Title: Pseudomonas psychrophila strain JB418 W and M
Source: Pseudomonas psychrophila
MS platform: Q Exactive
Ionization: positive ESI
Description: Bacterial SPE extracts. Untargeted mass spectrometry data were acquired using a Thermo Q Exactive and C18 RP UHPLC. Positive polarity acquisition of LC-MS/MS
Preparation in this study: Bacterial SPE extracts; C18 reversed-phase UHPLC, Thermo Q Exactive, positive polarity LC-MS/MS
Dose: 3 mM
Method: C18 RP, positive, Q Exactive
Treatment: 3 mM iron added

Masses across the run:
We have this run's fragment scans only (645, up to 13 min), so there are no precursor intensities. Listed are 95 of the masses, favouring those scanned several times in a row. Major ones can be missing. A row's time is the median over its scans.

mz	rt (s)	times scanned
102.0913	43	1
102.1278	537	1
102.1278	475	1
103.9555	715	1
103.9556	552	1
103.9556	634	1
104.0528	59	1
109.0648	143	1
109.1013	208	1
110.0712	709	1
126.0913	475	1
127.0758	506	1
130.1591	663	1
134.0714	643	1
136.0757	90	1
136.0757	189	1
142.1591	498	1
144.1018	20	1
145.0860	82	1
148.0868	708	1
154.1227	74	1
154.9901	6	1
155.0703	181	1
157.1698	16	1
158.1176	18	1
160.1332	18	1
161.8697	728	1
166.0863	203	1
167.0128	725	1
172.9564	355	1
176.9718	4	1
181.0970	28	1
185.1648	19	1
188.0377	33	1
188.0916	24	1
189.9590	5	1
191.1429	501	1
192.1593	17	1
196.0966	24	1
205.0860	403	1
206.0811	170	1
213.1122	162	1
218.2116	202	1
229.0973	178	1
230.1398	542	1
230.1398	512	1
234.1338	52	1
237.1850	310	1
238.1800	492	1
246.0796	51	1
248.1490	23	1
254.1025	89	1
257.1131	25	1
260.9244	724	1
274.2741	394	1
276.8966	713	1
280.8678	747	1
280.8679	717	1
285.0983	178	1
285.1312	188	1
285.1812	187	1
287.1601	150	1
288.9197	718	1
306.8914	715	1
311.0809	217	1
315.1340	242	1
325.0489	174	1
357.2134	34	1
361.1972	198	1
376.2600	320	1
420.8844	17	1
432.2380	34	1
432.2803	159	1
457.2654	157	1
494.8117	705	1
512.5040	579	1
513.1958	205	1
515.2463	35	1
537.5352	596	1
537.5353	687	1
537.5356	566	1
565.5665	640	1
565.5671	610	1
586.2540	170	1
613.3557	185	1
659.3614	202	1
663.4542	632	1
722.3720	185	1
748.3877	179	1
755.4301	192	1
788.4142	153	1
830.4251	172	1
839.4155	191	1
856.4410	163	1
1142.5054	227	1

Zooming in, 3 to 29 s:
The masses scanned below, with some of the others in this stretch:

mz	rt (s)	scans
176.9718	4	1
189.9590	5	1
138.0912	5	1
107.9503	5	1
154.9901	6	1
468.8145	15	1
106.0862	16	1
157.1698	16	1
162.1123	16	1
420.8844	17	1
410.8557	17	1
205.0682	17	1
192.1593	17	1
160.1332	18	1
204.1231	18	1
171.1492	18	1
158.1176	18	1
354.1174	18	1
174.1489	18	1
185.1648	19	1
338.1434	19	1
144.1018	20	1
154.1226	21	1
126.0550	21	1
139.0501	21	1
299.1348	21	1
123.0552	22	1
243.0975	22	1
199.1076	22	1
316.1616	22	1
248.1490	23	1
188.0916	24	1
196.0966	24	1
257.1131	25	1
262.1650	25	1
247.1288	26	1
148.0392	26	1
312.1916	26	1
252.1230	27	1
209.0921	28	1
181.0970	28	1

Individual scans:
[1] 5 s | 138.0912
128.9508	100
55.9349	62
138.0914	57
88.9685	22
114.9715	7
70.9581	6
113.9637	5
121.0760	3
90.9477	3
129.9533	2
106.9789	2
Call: Likely inorganic or metal-containing ion. Confidence 0.80.

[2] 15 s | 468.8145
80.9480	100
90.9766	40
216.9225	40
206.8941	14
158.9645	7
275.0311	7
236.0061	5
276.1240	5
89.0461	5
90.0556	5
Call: Likely inorganic or metal-containing ion. Confidence 0.80.

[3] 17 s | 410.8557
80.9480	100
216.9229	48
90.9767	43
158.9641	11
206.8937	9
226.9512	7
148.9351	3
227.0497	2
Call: Likely inorganic or metal-containing ion. Confidence 0.80.

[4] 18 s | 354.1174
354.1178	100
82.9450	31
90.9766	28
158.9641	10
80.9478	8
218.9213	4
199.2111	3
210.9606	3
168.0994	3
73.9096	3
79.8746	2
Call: Best ion formula, uncertain: C12H21KN5O5+. Another ion of the same compound would help confirm this.

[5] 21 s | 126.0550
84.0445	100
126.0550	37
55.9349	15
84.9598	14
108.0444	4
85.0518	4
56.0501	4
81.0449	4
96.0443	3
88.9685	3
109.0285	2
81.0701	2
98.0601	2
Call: Likely formula C6H7NO2 ([M+H]+, ion C6H8NO2+). Confidence 0.87.
Peaks: 126.0550: precursor; 108.0444: C6H6NO+; 84.0445: C4H6NO+
Chance of each structure for C6H7NO2 [M+H]+: 1-(3-hydroxy-1H-pyrrol-2-yl)ethanone, CC(=O)c1[nH]ccc1O: 4%; CC(=O)c1cc[nH]c1O (in silico): 4%; 1-(5-hydroxy-1H-pyrrol-2-yl)ethanone, CC(=O)c1ccc(O)[nH]1: 4%; other: 88%

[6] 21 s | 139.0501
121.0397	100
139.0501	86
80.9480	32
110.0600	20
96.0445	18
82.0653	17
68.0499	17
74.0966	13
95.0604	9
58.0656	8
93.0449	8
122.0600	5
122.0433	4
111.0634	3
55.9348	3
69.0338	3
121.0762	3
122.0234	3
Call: Likely formula C6H6N2O2 ([M+H]+, ion C6H7N2O2+). Confidence 0.94.
Peaks: 139.0501: precursor; 121.0397: C6H5N2O+; 96.0445: C5H6NO+; 95.0604: C5H7N2+; 93.0449: C5H5N2+; 68.0499: C4H6N+
Chance of each structure for C6H6N2O2 [M+H]+: Urocanic acid, O=C(O)C=Cc1cnc[nH]1: 41%; 2-(1H-pyrimidin-6-ylidene)acetic acid, O=C(O)C=C1C=CN=CN1: 10%; N=C1N=CC=CC1C(=O)O (in silico): 5%; other: 44%

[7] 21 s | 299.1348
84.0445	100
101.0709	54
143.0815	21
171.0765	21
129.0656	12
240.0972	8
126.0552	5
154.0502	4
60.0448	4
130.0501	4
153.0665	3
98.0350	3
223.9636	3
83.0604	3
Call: Likely formula C12H18N4O5 ([M+H]+, ion C12H19N4O5+). Confidence 0.73. Class: Carboxylic acids and derivatives.
Peaks: 240.0972: C10H14N3O4+; 171.0765: C7H11N2O3+; 154.0502: C7H8NO3+; 143.0815: C6H11N2O2+; 129.0656: C5H9N2O2+; 126.0552: C6H8NO2+; 101.0709: C4H9N2O+; 84.0445: C4H6NO+
Chance of each structure for C12H18N4O5 [M+H]+: CC(=O)NC(CCC(N)=O)C(=O)NC1CCC(=O)NC1=O (in silico): 16%; CC(=O)NC(CCC(N)=O)C(=O)NC(=O)C1CCC(=O)N1 (in silico): 3%; other: 81%

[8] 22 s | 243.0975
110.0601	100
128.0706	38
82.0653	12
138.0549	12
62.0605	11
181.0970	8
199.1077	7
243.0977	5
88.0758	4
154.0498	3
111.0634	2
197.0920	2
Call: Composition C10H15N2O5+; not identified further. Confidence 0.99.
Peaks: 243.0977: precursor; 199.1077: C9H15N2O3+; 181.0970: C9H13N2O2+; 138.0549: C7H8NO2+; 128.0706: C6H10NO2+; 110.0601: C6H8NO+; 82.0653: C5H8N+; 62.0605: C2H8NO+

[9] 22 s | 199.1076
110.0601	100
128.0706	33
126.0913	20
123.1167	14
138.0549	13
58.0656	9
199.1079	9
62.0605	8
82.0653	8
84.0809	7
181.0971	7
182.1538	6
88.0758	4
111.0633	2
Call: Best ion formula, uncertain: C9H15N2O3+. Confidence 0.87.
Peaks: 199.1079: precursor; 181.0971: C9H13N2O2+; 138.0549: C7H8NO2+; 128.0706: C6H10NO2+; 126.0913: C7H12NO+; 110.0601: C6H8NO+; 84.0809: C5H10N+; 82.0653: C5H8N+; 62.0605: C2H8NO+; 58.0656: C3H8N+

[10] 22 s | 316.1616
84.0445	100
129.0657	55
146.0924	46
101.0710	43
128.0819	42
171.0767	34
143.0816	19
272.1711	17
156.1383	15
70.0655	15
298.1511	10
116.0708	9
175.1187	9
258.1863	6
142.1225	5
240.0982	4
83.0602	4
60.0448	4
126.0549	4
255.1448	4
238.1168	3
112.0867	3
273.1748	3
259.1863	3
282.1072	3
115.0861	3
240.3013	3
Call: Likely N2-Acetyl-glutaminyl-glutamamide, CC(=O)NC(CCC(N)=O)C(=O)NC(CCC(N)=O)C(N)=O or a close isomer (C12H21N5O5, [M+H]+). Confidence 0.75.
Peaks: 298.1511: C12H20N5O4+; 272.1711: C11H22N5O3+; 240.0982: C10H14N3O4+; 175.1187: C6H15N4O2+; 171.0767: C7H11N2O3+; 156.1383: C9H18NO+; 146.0924: C5H12N3O2+; 143.0816: C6H11N2O2+; 142.1225: C8H16NO+; 129.0657: C5H9N2O2+; 128.0819: C5H10N3O+; 116.0708: C5H10NO2+; 101.0710: C4H9N2O+; 84.0445: C4H6NO+; 70.0655: C4H8N+

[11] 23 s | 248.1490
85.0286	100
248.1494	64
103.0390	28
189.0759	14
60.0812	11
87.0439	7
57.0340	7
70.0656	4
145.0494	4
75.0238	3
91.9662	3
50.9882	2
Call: [M+H]+ of CAR 4:0;O, C11H21NO5 (rule-based lipid annotation). The places of the oxygens and of any double bond are not determined.
Peaks: 248.1494: precursor; 189.0759: C8H13O5+; 103.0390: C4H7O3+; 87.0439: C4H7O2+; 85.0286: C4H5O2+; 70.0656: C4H8N+; 60.0812: C3H10N+; 57.0340: C3H5O+

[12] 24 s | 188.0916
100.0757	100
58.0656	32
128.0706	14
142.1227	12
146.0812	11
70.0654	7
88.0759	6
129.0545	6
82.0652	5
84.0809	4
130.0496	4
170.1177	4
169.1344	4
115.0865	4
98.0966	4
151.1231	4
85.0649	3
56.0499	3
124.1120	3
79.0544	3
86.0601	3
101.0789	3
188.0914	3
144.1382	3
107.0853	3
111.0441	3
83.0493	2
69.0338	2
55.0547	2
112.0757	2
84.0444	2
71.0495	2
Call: Likely formula C8H13NO4 ([M+H]+, ion C8H14NO4+). Confidence 0.94.
Peaks: 188.0914: precursor; 146.0812: C6H12NO3+; 130.0496: C5H8NO3+; 129.0545: C6H9O3+; 128.0706: C6H10NO2+; 100.0757: C5H10NO+; 88.0759: C4H10NO+; 84.0809: C5H10N+; 82.0652: C5H8N+; 70.0654: C4H8N+; 58.0656: C3H8N+

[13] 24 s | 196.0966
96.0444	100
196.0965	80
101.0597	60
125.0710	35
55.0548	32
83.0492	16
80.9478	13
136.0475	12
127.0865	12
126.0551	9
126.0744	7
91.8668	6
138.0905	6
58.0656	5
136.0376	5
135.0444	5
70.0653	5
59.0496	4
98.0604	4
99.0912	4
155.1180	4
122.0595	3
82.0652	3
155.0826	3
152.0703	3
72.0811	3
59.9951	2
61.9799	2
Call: Composition C10H14NO3+; not identified further. Confidence 0.99.
Peaks: 196.0965: precursor; 138.0905: C8H12NO+; 135.0444: C8H7O2+; 126.0551: C6H8NO2+; 101.0597: C5H9O2+; 98.0604: C5H8NO+; 96.0444: C5H6NO+; 83.0492: C5H7O+; 70.0653: C4H8N+; 59.0496: C3H7O+; 58.0656: C3H8N+; 55.0548: C4H7+
Chance of each structure for C10H13NO3 [M+H]+: 5-(4-oxo-1-pyridinyl)pentanoic acid, O=C(O)CCCCn1ccc(=O)cc1: 13%; O=C([O-])CCCC[n+]1cccc(O)c1 (in silico): 3%; other: 84%

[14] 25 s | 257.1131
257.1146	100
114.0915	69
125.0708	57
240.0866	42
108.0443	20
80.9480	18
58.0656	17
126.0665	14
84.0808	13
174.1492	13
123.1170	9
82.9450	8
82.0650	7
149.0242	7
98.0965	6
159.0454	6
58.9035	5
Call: Tentatively 1-(beta-Ribofuranosyl)-1,4-dihydronicotinamide, NC(=O)C1=CN(C2OC(CO)C(O)C2O)C=CC1 (C11H16N2O5, [M+H]+). Confidence 0.56.
Peaks: 257.1146: precursor; 240.0866: C11H14NO5+; 149.0242: C8H5O3+; 125.0708: C6H9N2O+; 123.1170: C9H15+; 114.0915: C6H12NO+; 108.0443: C6H6NO+; 98.0965: C6H12N+; 84.0808: C5H10N+; 82.0650: C5H8N+; 58.0656: C3H8N+
Chance of each structure for C11H16N2O5 [M+H]+: 1-(beta-Ribofuranosyl)-1,4-dihydronicotinamide, NC(=O)C1=CN(C2OC(CO)C(O)C2O)C=CC1: 56%; NC(=O)C1=CN(C2(O)COC(CO)C2O)C=CC1: 4%; other: 40%

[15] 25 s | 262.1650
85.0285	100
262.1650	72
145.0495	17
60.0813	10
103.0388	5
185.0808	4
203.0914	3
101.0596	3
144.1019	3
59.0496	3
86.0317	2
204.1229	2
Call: [M+H]+ of CAR 5:0;O, C12H23NO5 (rule-based lipid annotation). Only the carbons, unsaturation and extra oxygens of the chain are known.
Peaks: 262.1650: precursor; 145.0495: C6H9O4+; 103.0388: C4H7O3+; 85.0285: C4H5O2+; 60.0813: C3H10N+

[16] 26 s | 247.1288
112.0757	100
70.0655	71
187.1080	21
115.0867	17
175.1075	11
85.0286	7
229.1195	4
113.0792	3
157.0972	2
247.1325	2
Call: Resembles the [M+H]+ spectrum of 2,5-Bis(acetylamino)pentanoic acid (CC(=O)NCCCC(NC(C)=O)C(=O)O, m/z 217.1183); the precursor differs by +CH2O. Formula C10H18N2O5, [M+H]+. The formula is firmer than the structure.
Peaks: 187.1080: C8H15N2O3+; 175.1075: C7H15N2O3+; 157.0972: C7H13N2O2+; 115.0867: C5H11N2O+; 112.0757: C6H10NO+; 70.0655: C4H8N+

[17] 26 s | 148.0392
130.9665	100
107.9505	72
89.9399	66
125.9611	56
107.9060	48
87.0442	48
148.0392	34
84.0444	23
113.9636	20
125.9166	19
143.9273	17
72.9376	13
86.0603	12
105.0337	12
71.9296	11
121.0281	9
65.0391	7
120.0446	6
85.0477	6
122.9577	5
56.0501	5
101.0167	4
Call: Best ion formula, uncertain: C8H6NO2+. Some main peaks are unassigned, so the spectrum may be mixed.

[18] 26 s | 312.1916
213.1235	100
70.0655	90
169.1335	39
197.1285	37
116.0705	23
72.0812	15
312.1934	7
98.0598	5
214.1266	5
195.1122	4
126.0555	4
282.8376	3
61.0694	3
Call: C15H25N3O4, seen as [M+H]+. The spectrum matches Val-pro-pro, CC(C)C(N)C(=O)N1CCCC1C(=O)N1CCCC1C(=O)O (MSI level 2). Class: Organic Polymers / Polypeptides.
Peaks: 312.1934: precursor; 213.1235: C10H17N2O3+ (piece *N1CCCC1C(=O)N1CCCC1C(=O)O); 197.1285: C10H17N2O2+ (piece *C(=O)C1CCCN1C(=O)C(N)C(C)C); 169.1335: C9H17N2O+ (piece *C1CCCN1C(=O)C(N)C(C)C); 116.0705: C5H10NO2+ (piece *N1CCCC1C(=O)O); 72.0812: C4H10N+ valine immonium; 70.0655: C4H8N+ pyrrolinium (proline/pyrrolidine immonium)

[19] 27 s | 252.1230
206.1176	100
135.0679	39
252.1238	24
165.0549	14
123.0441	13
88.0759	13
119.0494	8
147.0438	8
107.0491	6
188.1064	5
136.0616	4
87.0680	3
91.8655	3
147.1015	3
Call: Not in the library, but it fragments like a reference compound (CC(CO)NC(Cc1ccc(O)cc1)C(=O)O) offset by +12.0000 = +C. Formula C13H17NO4, [M+H]+. The scaffold is a hypothesis.
Peaks: 252.1238: precursor; 206.1176: C12H16NO2+; 188.1064: C12H14NO+; 165.0549: C9H9O3+; 147.0438: C9H7O2+; 135.0679: C8H9NO+•; 123.0441: C7H7O2+; 119.0494: C8H7O+; 88.0759: C4H10NO+

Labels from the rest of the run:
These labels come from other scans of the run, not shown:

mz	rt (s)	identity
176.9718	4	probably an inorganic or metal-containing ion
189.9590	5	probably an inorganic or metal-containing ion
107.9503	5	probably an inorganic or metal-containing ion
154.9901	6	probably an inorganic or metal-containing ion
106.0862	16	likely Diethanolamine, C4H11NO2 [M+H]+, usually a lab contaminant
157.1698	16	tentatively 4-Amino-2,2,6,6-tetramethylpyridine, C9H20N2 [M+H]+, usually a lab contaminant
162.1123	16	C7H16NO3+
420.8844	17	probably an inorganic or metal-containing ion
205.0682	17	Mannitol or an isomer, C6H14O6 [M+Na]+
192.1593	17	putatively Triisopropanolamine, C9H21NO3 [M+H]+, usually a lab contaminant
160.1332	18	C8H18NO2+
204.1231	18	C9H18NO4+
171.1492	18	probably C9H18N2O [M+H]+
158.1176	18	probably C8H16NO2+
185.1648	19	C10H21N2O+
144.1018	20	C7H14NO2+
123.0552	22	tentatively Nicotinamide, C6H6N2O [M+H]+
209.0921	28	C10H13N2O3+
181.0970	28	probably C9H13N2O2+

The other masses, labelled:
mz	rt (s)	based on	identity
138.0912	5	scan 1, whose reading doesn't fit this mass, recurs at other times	unlabelled (perhaps background, or a peak's tail)
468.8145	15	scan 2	probably an inorganic or metal-containing ion
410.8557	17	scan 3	probably an inorganic or metal-containing ion
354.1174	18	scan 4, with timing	probably [M+K]+ of the molecule that gives 316.1616 (likely N2-Acetyl-glutaminyl-glutamamide or an isomer)
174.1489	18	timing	probably [M+H-H2O]+ of the molecule that gives 192.1593 (putatively Triisopropanolamine), usually a lab contaminant
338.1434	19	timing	probably [M+Na]+ of the molecule that gives 316.1616 (likely N2-Acetyl-glutaminyl-glutamamide or an isomer)
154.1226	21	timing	probably [M+H-NH3]+ of the molecule that gives 171.1492 (C9H18N2O)
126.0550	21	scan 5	probably C6H7NO2 [M+H]+
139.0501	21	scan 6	probably C6H6N2O2 [M+H]+
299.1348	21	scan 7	probably C12H18N4O5 [M+H]+
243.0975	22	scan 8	C10H15N2O5+
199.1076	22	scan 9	tentatively C9H15N2O3+
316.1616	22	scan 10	likely N2-Acetyl-glutaminyl-glutamamide or an isomer, C12H21N5O5 [M+H]+
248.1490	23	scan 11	CAR 4:0;O, C11H21NO5 [M+H]+
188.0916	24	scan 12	probably C8H13NO4 [M+H]+
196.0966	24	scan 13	C10H14NO3+
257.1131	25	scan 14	tentatively 1-(beta-Ribofuranosyl)-1,4-dihydronicotinamide, C11H16N2O5 [M+H]+
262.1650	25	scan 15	CAR 5:0;O, C12H23NO5 [M+H]+
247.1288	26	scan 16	probably C10H18N2O5 [M+H]+
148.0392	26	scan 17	tentatively C8H6NO2+ (the spectrum may be mixed)
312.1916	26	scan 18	putatively Val-pro-pro, C15H25N3O4 [M+H]+
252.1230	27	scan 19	probably C13H17NO4 [M+H]+

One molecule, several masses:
- At 17 s, 2 masses probably come from one molecule, putatively Triisopropanolamine (C9H21NO3), usually a lab contaminant: 192.1593 [M+H]+ and 174.1489 [M+H-H2O]+.
- At 18 s, 2 masses probably come from one molecule, C9H18N2O: 171.1492 [M+H]+ and 154.1226 [M+H-NH3]+.
- At 22 s, 3 masses probably come from one molecule, likely N2-Acetyl-glutaminyl-glutamamide or an isomer (C12H21N5O5): 316.1616 [M+H]+, 338.1434 [M+Na]+ and 354.1174 [M+K]+.